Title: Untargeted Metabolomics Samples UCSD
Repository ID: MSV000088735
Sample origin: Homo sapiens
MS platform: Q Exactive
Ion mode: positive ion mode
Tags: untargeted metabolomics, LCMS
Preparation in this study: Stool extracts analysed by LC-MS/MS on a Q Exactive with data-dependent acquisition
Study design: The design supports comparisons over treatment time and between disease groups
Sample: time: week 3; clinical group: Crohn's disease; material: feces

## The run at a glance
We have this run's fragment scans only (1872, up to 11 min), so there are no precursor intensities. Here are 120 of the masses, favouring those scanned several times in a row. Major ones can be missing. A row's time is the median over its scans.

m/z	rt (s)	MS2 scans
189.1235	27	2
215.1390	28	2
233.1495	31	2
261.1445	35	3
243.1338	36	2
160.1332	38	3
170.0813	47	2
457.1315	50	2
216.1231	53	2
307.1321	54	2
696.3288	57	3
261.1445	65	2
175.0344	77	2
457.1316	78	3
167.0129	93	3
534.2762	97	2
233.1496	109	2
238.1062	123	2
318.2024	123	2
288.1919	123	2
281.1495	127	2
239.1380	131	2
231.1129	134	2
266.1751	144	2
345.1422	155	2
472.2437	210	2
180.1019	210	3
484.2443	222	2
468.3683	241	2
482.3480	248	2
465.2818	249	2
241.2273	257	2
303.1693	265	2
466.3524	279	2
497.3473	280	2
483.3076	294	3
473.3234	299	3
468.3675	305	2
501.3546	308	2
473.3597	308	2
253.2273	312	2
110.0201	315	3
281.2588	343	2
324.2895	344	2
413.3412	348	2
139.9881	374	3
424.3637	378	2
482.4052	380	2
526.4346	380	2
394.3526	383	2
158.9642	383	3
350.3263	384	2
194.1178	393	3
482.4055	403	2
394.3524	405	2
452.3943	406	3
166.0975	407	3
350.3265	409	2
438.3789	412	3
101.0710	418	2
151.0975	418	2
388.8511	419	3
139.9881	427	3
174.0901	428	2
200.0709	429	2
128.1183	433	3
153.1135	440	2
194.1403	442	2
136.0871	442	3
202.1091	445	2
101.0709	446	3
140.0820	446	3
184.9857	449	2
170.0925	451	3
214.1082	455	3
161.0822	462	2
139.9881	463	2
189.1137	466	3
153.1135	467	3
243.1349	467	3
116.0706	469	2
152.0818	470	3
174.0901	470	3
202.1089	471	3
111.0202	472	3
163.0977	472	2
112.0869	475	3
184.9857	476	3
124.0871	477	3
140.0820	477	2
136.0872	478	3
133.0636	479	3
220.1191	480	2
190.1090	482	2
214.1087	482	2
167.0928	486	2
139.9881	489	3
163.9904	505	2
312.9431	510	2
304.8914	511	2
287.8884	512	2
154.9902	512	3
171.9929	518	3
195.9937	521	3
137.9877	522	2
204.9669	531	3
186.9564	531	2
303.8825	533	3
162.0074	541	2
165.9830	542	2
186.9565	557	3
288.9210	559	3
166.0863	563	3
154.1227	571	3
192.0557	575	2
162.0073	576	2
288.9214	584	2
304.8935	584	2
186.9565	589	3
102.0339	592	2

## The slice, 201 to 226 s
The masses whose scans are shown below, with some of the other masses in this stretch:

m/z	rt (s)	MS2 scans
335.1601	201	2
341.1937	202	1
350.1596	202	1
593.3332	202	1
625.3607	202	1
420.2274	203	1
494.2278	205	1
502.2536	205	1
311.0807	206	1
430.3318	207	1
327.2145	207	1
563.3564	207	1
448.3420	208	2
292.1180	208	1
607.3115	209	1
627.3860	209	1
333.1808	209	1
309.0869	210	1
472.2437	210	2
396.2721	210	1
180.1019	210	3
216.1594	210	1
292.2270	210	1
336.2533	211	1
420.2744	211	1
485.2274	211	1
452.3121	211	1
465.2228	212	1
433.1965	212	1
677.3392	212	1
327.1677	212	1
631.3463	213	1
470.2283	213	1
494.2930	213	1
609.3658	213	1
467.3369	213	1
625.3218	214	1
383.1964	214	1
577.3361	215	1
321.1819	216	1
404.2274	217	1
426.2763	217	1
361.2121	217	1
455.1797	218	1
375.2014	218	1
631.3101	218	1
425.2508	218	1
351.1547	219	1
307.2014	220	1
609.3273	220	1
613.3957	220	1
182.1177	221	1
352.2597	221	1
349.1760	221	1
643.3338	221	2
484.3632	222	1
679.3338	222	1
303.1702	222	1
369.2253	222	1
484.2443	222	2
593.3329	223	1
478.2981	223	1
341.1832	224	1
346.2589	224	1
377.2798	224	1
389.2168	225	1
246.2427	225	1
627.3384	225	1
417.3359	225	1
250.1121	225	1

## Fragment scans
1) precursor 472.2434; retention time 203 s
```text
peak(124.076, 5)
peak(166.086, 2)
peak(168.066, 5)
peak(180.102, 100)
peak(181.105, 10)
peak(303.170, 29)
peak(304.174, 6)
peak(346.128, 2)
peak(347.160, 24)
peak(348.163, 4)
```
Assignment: By mass alone: 124.076 C7H10NO+. Formula candidates: C25H34N3O6+, score 0.09.

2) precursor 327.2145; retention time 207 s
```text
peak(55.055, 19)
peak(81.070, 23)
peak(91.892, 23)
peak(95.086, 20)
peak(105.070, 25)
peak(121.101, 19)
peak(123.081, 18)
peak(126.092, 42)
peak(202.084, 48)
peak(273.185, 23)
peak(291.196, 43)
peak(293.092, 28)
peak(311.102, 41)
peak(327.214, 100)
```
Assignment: By mass alone: 126.092 C7H12NO+, 123.081 C8H11O+, 121.101 C9H13+, 105.070 C8H9+, 95.086 C7H11+, 81.070 C6H9+, 55.055 C4H7+.

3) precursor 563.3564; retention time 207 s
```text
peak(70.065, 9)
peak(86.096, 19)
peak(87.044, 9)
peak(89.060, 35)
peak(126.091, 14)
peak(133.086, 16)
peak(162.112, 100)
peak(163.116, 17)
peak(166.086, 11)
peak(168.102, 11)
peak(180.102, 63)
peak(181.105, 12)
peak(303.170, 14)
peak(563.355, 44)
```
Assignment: By mass alone: 162.112 C7H16NO3+, 133.086 C6H13O3+, 126.091 C7H12NO+, 89.060 C4H9O2+, 87.044 C4H7O2+, 86.096 C5H12N+, 70.065 C4H8N+. Possible markers: 133.086 (polyethylene glycol unit), 89.060 (polyethylene glycol unit), 86.096 (leucine or isoleucine immonium).

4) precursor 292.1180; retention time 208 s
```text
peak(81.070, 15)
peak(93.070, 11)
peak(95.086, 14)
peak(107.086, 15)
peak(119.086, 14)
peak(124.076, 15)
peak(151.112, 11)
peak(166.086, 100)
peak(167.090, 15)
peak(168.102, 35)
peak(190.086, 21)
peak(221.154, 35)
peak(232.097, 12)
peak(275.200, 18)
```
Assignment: Best ion formula, uncertain: C15H18NO5+. Confidence 0.88.
Peaks: 81.070 C6H9+; 93.070 C7H9+; 95.086 C7H11+; 107.086 C8H11+; 119.086 C9H11+; 124.076 C7H10NO+; 151.112 C10H15O+; 166.086 C9H12NO2+; 168.102 C9H14NO2+; 190.086 C11H12NO2+; 232.097 C13H14NO3+

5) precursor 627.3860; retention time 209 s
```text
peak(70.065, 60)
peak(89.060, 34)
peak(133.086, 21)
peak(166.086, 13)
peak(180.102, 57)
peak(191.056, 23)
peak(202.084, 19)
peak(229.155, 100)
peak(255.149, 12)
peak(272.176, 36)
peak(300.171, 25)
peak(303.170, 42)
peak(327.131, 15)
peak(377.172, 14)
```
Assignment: C33H51N6O6+; most likely C33H50N6O6 as [M+H]+. No structure assigned. Confidence 0.90. Class: Polypeptides.
Peaks: 70.065 C4H8N+; 166.086 C9H12NO2+; 180.102 C10H14NO2+; 229.155 C11H21N2O3+; 255.149 C16H19N2O+; 272.176 C16H22N3O+; 300.171 C17H22N3O2+; 303.170 C17H23N2O3+; 327.131 C13H19N4O6+; 377.172 C19H25N2O6+

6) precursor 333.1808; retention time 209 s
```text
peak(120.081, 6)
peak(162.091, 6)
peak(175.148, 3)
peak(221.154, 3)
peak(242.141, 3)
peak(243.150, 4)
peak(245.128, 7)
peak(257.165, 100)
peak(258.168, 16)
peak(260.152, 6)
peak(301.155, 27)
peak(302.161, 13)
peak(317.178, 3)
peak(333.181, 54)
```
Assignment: C18H25N2O4+; most likely C18H24N2O4 as [M+H]+. No structure assigned. Confidence 0.97.
Peaks: 120.081 C8H10N+; 162.091 C10H12NO+; 243.150 C15H19N2O+; 245.128 C14H17N2O2+; 257.165 C16H21N2O+; 301.155 C17H21N2O3+; 333.181 precursor

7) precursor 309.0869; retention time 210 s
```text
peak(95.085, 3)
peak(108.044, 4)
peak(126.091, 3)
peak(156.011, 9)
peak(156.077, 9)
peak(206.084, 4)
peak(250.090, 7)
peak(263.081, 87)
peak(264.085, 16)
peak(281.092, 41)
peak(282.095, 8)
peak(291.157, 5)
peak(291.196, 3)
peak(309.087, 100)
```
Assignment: Likely Flazin, O=C(O)c1cc2c([nH]c3ccccc32)c(-c2ccc(CO)o2)n1 (C17H12N2O4, [M+H]+). Confidence 0.78.
Chance of each structure for C17H12N2O4 [M+H]+: Flazin, O=C(O)c1cc2c([nH]c3ccccc32)c(-c2ccc(CO)o2)n1: 78%; not listed: 22%
Peaks: 108.044 C6H6NO+; 263.081 C16H11N2O2+; 281.092 C16H13N2O3+; 309.087 precursor

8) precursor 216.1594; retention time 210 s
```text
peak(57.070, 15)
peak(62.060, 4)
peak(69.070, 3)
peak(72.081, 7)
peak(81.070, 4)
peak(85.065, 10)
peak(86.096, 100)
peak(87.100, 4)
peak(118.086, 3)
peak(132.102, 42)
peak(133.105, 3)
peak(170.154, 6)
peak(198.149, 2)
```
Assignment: Composition C11H22NO3+; not identified further. Confidence 1.00. Class: Carboxylic acids and derivatives.
Peaks: 57.070 C4H9+; 72.081 C4H10N+; 85.065 C5H9O+; 86.096 C5H12N+; 132.102 C6H14NO2+; 170.154 C10H20NO+

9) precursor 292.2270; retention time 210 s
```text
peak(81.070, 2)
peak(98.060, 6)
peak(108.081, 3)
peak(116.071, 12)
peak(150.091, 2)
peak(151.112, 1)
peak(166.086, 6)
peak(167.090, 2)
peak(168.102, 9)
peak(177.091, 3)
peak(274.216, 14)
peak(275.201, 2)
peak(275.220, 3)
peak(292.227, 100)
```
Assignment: Composition C18H30NO2+; not identified further. This scan alone may not settle the call. Confidence 0.94.
Peaks: 81.070 C6H9+; 98.060 C5H8NO+; 108.081 C7H10N+; 116.071 C5H10NO2+; 150.091 C9H12NO+; 151.112 C10H15O+; 166.086 C9H12NO2+; 168.102 C9H14NO2+; 177.091 C11H13O2+; 274.216 C18H28NO+; 275.201 C18H27O2+; 292.227 precursor

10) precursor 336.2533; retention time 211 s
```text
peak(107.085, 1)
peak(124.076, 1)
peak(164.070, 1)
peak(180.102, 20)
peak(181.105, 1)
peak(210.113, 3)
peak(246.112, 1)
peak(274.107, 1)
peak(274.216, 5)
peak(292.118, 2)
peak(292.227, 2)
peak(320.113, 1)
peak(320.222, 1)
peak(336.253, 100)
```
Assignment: Composition C20H34NO3+; not identified further. Confidence 0.99.
Peaks: 107.085 C8H11+; 124.076 C7H10NO+; 164.070 C9H10NO2+; 180.102 C10H14NO2+; 210.113 C11H16NO3+; 274.216 C18H28NO+; 292.227 C18H30NO2+; 320.222 C19H30NO3+; 336.253 precursor

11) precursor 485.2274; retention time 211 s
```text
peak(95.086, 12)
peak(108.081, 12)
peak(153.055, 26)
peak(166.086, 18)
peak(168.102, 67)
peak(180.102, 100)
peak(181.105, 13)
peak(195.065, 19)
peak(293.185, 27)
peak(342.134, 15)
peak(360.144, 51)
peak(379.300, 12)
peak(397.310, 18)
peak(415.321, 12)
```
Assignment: Best ion formula, uncertain: C26H33N2O7+. Confidence 0.58.
Peaks: 95.086 C7H11+; 108.081 C7H10N+; 153.055 C8H9O3+; 166.086 C9H12NO2+; 168.102 C9H14NO2+; 180.102 C10H14NO2+; 195.065 C10H11O4+; 293.185 C16H25N2O3+; 342.134 C19H20NO5+; 360.144 C19H22NO6+

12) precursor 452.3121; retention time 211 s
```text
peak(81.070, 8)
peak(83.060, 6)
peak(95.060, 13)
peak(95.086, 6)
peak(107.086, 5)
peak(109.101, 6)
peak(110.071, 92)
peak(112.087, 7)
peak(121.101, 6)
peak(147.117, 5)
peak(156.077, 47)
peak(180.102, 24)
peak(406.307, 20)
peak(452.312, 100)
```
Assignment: C24H42N3O5+; most likely C24H41N3O5 as [M+H]+. No structure assigned. Confidence 0.83.
Chance of each structure for C24H41N3O5 [M+H]+: O=C(CCCCCCCC1OC1CCCCCCCCO)NC(Cc1cnc[nH]1)C(=O)O (in silico): 8%; O=C(O)CCCCCCCCCCCCCCCCC(=O)NC(Cc1cnc[nH]1)C(=O)O (in silico): 8%; not listed: 84%
Peaks: 81.070 C6H9+; 83.060 C4H7N2+; 95.060 C5H7N2+; 95.086 C7H11+; 107.086 C8H11+; 109.101 C8H13+; 110.071 C5H8N3+; 112.087 C5H10N3+; 121.101 C9H13+; 147.117 C11H15+; 156.077 C6H10N3O2+; 180.102 C10H14NO2+; 406.307 C23H40N3O3+; 452.312 precursor

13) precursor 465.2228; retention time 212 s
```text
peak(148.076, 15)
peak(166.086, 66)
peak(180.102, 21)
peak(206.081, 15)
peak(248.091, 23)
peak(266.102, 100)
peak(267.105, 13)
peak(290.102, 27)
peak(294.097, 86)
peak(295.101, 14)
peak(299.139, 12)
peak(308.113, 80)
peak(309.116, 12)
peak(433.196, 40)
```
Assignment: Precursor loses CH4O to 433.196. Formula candidates: C23H33N2O8+, score 0.51. If C23H33N2O8+: assigned ions: 433.196 C22H29N2O7+, 308.113 C15H18NO6+, 299.139 C17H19N2O3+, 294.097 C14H16NO6+, 290.102 C15H16NO5+, 266.102 C13H16NO5+, 248.091 C13H14NO4+, 206.081 C11H12NO3+, 180.102 C10H14NO2+, 166.086 C9H12NO2+, 148.076 C9H10NO+.

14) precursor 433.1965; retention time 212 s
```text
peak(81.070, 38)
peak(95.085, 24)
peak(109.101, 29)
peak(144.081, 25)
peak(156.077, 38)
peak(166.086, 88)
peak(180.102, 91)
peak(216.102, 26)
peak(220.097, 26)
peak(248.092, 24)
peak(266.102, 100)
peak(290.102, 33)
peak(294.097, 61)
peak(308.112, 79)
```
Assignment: Best ion formula, uncertain: C22H29N2O7+. Confidence 0.58.
Peaks: 81.070 C6H9+; 95.085 C7H11+; 109.101 C8H13+; 144.081 C10H10N+; 166.086 C9H12NO2+; 180.102 C10H14NO2+; 216.102 C13H14NO2+; 220.097 C12H14NO3+; 248.092 C13H14NO4+; 266.102 C13H16NO5+; 290.102 C15H16NO5+; 294.097 C14H16NO6+; 308.112 C15H18NO6+

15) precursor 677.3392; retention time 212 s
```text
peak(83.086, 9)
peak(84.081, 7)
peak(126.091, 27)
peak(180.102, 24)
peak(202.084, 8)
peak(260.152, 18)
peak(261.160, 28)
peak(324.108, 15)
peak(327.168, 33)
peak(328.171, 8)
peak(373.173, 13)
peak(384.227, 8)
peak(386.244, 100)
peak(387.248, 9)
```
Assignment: By mass alone: 126.091 C7H12NO+, 84.081 C5H10N+, 83.086 C6H11+.

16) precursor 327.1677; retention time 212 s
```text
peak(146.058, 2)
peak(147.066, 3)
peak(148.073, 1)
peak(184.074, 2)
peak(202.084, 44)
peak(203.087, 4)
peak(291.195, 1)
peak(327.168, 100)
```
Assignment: Best ion formula, uncertain: C17H24N2NaO3+. Confidence 0.69.
Peaks: 202.084 C10H13NNaO2+; 327.168 precursor

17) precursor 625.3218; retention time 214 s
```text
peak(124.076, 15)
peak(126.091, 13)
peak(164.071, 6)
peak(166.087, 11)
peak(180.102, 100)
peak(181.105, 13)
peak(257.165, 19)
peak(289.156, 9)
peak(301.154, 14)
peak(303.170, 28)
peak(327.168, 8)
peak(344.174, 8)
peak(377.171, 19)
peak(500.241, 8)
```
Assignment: By mass alone: 126.091 C7H12NO+, 124.076 C7H10NO+.

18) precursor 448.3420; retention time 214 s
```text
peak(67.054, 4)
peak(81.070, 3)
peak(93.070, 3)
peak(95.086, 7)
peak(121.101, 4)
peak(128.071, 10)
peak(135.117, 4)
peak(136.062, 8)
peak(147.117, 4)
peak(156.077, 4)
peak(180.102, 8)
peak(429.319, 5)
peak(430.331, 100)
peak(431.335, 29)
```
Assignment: Composition C27H46NO4+; not identified further. Confidence 1.00. Class: Steroids and steroid derivatives.
Peaks: 67.054 C5H7+; 95.086 C7H11+; 121.101 C9H13+; 128.071 C6H10NO2+; 147.117 C11H15+; 180.102 C10H14NO2+; 430.331 C27H44NO3+

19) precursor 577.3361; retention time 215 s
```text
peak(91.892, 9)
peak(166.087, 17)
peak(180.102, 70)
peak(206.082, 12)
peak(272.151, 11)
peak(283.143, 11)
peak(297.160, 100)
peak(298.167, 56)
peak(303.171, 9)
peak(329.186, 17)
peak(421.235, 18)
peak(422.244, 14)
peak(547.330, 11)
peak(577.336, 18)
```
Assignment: By mass alone: 166.087 C9H12NO2+.

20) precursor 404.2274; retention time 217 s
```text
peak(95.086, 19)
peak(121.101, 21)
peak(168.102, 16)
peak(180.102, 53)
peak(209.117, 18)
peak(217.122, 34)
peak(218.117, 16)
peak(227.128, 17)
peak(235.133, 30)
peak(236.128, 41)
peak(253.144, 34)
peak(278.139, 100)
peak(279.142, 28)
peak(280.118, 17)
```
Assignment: Composition C19H34NO8+; not identified further. This scan alone may not settle the call. Confidence 0.94.
Peaks: 95.086 C7H11+; 121.101 C9H13+; 168.102 C9H14NO2+; 180.102 C10H14NO2+; 209.117 C12H17O3+; 217.122 C14H17O2+; 218.117 C13H16NO2+; 227.128 C12H19O4+; 253.144 C14H21O4+

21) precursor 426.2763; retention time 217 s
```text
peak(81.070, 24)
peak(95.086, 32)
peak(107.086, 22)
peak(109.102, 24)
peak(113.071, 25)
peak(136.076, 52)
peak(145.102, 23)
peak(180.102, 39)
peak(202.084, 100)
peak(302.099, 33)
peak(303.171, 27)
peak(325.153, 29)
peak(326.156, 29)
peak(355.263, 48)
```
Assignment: By mass alone: 145.102 C11H13+, 136.076 C8H10NO+, 113.071 C5H9N2O+, 109.102 C8H13+, 107.086 C8H11+, 95.086 C7H11+, 81.070 C6H9+. Possible markers: 136.076 (tyrosine immonium).

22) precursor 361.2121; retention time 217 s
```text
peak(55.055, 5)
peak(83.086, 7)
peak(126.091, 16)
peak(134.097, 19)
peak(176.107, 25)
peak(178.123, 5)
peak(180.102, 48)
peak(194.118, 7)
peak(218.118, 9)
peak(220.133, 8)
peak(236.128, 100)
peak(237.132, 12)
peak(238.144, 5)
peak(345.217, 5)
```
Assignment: Formula candidates: C20H29N2O4+, score 0.78. If right, neutral C20H28N2O4, [M+H]+. If C20H29N2O4+: assigned product ions: 238.144 C13H20NO3+, 236.128 C13H18NO3+, 220.133 C13H18NO2+, 218.118 C13H16NO2+, 194.118 C11H16NO2+, 180.102 C10H14NO2+, 178.123 C11H16NO+, 176.107 C11H14NO+, 134.097 C9H12N+, 126.091 C7H12NO+, 83.086 C6H11+, 55.055 C4H7+.

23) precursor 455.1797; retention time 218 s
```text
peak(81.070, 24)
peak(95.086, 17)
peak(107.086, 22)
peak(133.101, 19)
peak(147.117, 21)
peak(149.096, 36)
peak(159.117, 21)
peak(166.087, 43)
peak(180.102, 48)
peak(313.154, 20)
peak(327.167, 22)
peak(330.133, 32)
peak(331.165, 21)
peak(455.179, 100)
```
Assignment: C22H28N2NaO7+; most likely C22H28N2O7 as [M+Na]+. No structure assigned. This scan alone may not settle the call. Confidence 0.75.
Peaks: 81.070 C6H9+; 95.086 C7H11+; 107.086 C8H11+; 133.101 C10H13+; 147.117 C11H15+; 149.096 C10H13O+; 159.117 C12H15+; 166.087 C9H12NO2+; 180.102 C10H14NO2+; 313.154 C18H21N2O3+; 327.167 C17H24N2NaO3+; 330.133 C18H20NO5+; 331.165 C18H23N2O4+; 455.179 precursor

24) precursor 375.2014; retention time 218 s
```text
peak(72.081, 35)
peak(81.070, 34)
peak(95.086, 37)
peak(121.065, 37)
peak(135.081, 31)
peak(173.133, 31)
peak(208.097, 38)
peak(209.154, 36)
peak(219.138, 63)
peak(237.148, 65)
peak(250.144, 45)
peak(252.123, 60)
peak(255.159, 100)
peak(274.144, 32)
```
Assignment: C18H31O8+; most likely C18H30O8 as [M+H]+. No structure assigned. Confidence 0.77.
Peaks: 81.070 C6H9+; 95.086 C7H11+; 121.065 C8H9O+; 135.081 C9H11O+; 173.133 C13H17+; 209.154 C13H21O2+; 237.148 C14H21O3+; 255.159 C14H23O4+

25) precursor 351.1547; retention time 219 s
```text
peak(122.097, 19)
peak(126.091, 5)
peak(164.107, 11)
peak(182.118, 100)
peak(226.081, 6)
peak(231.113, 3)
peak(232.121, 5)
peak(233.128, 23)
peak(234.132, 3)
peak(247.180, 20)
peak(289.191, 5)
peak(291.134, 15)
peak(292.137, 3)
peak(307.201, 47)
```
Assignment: Precursor loses C2H4O2 to 291.134. By mass alone: 164.107 C10H14NO+, 126.091 C7H12NO+, 122.097 C8H12N+.

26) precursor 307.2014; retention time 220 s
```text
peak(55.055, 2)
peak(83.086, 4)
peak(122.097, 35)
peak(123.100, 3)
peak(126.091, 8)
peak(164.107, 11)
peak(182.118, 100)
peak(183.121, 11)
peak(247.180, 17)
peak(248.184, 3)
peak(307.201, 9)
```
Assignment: Best ion formula, uncertain: C17H27N2O3+. Confidence 0.51.
Peaks: 122.097 C8H12N+; 126.091 C7H12NO+; 164.107 C10H14NO+; 182.118 C10H16NO2+; 247.180 C15H23N2O+; 307.201 precursor

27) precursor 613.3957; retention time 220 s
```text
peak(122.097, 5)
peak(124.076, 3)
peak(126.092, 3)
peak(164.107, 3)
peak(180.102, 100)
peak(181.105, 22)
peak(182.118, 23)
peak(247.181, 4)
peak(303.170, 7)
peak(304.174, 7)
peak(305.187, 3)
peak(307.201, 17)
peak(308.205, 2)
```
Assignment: By mass alone: 122.097 C8H12N+. Formula candidates: C34H53N4O6+, score 0.17.

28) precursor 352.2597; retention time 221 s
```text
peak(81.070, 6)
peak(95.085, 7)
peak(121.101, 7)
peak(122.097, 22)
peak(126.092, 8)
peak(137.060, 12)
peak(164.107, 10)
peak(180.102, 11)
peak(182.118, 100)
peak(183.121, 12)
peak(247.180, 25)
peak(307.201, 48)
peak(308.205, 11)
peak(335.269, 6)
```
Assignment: Best ion formula, uncertain: C19H34N3O3+. Confidence 0.82.
Peaks: 81.070 C6H9+; 95.085 C7H11+; 121.101 C9H13+; 122.097 C8H12N+; 126.092 C7H12NO+; 137.060 C8H9O2+; 164.107 C10H14NO+; 180.102 C10H14NO2+; 182.118 C10H16NO2+; 247.180 C15H23N2O+; 307.201 C17H27N2O3+

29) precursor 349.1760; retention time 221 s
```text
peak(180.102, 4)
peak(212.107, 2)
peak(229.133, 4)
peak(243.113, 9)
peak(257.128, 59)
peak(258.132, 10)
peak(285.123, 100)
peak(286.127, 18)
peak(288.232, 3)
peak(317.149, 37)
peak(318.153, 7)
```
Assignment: C18H25N2O5+; most likely C18H24N2O5 as [M+H]+. No structure assigned. Confidence 0.94.
Peaks: 243.113 C14H15N2O2+; 257.128 C15H17N2O2+; 285.123 C16H17N2O3+; 317.149 C17H21N2O4+

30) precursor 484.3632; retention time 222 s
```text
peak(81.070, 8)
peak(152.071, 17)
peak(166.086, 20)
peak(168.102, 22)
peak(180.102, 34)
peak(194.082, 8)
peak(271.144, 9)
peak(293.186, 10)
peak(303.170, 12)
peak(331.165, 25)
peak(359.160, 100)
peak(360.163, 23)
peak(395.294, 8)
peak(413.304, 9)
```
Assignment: Best ion formula, uncertain: C27H50NO6+. Some main peaks are unassigned, so the spectrum may be mixed.

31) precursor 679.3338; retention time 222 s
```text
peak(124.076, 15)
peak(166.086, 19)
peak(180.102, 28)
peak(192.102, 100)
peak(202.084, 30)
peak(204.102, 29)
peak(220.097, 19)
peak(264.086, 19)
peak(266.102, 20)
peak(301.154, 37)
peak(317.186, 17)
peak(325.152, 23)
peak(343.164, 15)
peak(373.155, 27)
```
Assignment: By mass alone: 124.076 C7H10NO+.

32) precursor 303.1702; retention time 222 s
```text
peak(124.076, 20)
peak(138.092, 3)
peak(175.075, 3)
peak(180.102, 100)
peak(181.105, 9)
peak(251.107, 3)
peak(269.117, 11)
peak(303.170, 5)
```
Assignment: Best ion formula, uncertain: C17H23N2O3+. Confidence 0.53.
Peaks: 124.076 C7H10NO+; 180.102 C10H14NO2+; 303.170 precursor

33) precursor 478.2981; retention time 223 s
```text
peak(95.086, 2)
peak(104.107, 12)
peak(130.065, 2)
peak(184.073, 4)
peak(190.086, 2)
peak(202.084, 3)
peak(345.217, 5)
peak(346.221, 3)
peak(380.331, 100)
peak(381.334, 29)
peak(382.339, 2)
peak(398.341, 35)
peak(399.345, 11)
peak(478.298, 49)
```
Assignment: Best ion formula, uncertain: C27H44NO4S+. Confidence 0.63. Class: Steroids and steroid derivatives.
Peaks: 104.107 C5H14NO+; 380.331 C27H42N+; 398.341 C27H44NO+; 478.298 precursor

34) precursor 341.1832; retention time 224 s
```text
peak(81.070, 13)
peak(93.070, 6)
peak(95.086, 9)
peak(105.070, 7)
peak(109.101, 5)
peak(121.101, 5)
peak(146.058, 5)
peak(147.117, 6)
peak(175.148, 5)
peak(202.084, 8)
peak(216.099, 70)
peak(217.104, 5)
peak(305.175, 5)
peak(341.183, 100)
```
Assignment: C18H26N2NaO3+; most likely C18H26N2O3 as [M+Na]+. No structure assigned. Confidence 0.76.
Peaks: 81.070 C6H9+; 93.070 C7H9+; 95.086 C7H11+; 105.070 C8H9+; 109.101 C8H13+; 121.101 C9H13+; 146.058 C7H9NNaO+; 147.117 C11H15+; 175.148 C13H19+; 202.084 C10H13NNaO2+; 216.099 C11H15NNaO2+; 341.183 precursor

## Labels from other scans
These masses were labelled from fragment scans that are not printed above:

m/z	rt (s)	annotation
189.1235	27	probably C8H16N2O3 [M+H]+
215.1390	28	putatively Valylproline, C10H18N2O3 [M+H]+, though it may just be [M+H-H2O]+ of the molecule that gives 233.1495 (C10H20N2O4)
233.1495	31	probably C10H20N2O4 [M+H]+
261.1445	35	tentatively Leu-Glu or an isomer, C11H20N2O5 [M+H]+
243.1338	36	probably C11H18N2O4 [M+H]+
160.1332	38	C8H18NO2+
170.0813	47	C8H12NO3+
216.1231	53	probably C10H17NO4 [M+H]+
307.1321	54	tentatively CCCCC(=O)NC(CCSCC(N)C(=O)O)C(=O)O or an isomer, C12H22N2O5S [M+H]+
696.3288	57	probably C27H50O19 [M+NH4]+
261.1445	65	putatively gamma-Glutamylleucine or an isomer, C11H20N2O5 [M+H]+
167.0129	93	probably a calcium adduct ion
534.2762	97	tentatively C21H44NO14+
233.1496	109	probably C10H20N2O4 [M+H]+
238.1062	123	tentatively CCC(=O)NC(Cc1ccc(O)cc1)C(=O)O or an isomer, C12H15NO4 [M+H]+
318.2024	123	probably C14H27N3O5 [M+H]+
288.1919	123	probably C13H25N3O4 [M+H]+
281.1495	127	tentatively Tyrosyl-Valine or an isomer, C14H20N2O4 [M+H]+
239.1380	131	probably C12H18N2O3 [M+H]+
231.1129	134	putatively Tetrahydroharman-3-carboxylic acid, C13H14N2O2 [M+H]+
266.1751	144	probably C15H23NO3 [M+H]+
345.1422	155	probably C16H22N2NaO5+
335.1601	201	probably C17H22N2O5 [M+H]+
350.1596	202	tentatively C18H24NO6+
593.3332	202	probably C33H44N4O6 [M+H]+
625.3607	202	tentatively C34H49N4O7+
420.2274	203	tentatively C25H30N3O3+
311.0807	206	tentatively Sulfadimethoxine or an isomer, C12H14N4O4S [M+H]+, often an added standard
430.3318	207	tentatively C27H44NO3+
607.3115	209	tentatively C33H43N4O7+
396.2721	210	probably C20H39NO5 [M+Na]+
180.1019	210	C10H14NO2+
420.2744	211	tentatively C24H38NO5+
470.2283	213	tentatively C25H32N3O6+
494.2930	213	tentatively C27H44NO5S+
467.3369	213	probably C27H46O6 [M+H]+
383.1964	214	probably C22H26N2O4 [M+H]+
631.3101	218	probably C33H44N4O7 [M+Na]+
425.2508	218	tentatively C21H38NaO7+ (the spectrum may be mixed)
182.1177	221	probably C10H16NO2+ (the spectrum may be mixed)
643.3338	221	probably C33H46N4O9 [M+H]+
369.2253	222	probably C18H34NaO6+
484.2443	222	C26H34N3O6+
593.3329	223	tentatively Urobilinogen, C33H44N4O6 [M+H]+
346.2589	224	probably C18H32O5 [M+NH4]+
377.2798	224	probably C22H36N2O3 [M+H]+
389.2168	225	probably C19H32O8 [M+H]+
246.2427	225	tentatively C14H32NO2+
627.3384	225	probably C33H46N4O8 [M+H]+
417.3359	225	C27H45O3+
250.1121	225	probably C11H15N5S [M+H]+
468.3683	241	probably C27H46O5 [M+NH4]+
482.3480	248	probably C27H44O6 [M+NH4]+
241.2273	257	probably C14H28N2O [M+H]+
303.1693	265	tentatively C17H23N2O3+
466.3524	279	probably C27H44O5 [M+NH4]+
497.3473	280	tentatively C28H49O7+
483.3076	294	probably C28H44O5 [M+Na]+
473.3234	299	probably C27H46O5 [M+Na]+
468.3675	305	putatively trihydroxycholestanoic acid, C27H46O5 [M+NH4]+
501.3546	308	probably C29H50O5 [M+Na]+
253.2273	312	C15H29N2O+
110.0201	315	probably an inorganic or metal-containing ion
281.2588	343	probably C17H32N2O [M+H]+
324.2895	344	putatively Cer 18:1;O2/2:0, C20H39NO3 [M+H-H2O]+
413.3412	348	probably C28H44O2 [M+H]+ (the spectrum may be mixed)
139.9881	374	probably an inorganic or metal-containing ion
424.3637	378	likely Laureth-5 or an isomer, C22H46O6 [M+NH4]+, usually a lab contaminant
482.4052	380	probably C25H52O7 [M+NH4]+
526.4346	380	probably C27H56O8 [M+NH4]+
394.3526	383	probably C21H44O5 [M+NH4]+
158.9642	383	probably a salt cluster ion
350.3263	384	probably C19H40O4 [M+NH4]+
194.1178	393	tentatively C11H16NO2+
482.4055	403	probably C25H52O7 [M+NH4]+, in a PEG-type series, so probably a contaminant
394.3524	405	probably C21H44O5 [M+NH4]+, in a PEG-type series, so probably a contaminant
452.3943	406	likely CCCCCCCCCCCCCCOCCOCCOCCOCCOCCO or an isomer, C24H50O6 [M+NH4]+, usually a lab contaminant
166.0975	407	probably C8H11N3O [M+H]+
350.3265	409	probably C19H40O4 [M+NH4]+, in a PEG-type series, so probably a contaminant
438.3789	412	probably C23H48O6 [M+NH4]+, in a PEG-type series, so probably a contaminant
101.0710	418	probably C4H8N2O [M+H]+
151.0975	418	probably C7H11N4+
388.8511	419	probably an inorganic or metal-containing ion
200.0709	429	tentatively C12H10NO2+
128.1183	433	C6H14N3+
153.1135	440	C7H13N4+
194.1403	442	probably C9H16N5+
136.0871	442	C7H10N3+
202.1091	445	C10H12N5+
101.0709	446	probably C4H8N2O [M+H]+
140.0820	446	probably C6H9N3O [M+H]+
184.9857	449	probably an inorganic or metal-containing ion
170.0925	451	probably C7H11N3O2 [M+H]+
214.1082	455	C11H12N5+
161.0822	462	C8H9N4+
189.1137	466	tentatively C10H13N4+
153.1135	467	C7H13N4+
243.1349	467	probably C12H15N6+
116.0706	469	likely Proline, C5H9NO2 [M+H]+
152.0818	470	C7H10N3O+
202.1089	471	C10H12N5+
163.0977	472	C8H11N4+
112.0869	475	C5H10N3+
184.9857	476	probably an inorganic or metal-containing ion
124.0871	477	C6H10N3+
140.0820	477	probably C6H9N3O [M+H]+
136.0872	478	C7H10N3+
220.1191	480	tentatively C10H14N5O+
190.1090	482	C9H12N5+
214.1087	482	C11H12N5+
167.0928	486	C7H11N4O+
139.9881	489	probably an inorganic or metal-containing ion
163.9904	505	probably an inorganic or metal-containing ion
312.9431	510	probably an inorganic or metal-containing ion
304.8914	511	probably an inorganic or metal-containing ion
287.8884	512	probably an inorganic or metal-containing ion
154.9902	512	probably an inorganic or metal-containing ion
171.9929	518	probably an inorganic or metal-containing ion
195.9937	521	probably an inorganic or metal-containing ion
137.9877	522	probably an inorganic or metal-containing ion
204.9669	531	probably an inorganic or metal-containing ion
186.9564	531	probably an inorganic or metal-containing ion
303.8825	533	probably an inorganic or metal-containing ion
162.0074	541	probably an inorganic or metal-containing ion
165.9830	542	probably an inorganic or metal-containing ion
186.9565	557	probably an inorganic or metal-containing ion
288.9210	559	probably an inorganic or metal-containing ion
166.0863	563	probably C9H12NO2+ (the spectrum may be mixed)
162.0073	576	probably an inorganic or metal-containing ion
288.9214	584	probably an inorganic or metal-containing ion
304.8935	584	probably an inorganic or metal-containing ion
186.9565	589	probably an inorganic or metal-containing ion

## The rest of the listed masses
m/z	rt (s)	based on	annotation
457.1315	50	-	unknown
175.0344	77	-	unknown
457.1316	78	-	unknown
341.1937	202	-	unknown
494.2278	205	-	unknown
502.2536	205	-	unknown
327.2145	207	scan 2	unknown
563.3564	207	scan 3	unknown
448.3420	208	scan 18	C27H46NO4+
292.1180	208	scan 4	tentatively C15H18NO5+
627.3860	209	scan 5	probably C33H50N6O6 [M+H]+
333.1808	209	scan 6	probably C18H24N2O4 [M+H]+
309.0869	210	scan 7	likely Flazin, C17H12N2O4 [M+H]+
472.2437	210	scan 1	unknown
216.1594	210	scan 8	C11H22NO3+
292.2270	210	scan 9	probably C18H30NO2+
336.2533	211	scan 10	C20H34NO3+
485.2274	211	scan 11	tentatively C26H33N2O7+
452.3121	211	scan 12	probably C24H41N3O5 [M+H]+
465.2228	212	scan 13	unknown
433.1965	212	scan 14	tentatively C22H29N2O7+
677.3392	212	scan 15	unknown
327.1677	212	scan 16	tentatively C17H24N2NaO3+
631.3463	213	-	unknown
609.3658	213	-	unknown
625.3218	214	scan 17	unknown
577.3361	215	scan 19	unknown
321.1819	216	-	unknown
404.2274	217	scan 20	probably C19H34NO8+
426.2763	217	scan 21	unknown
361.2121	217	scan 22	unknown
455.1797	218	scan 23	probably C22H28N2O7 [M+Na]+
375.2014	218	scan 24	probably C18H30O8 [M+H]+
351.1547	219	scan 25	unknown
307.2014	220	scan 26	tentatively C17H27N2O3+
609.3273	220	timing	probably [M+H]+ of the molecule that gives 631.3101 (C33H44N4O7)
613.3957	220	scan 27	unknown
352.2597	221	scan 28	tentatively C19H34N3O3+
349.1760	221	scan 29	probably C18H24N2O5 [M+H]+
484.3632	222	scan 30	tentatively C27H50NO6+ (the spectrum may be mixed)
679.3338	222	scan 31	unknown
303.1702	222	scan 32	tentatively C17H23N2O3+
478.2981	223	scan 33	tentatively C27H44NO4S+
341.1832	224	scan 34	probably C18H26N2O3 [M+Na]+
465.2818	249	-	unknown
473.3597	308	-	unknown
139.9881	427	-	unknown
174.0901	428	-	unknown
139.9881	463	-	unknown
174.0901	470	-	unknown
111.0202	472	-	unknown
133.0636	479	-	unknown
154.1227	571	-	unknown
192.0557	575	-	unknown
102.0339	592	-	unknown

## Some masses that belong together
- At 218 s, 2 masses probably come from one molecule, C33H44N4O7: 631.3101 [M+Na]+ and 609.3273 [M+H]+.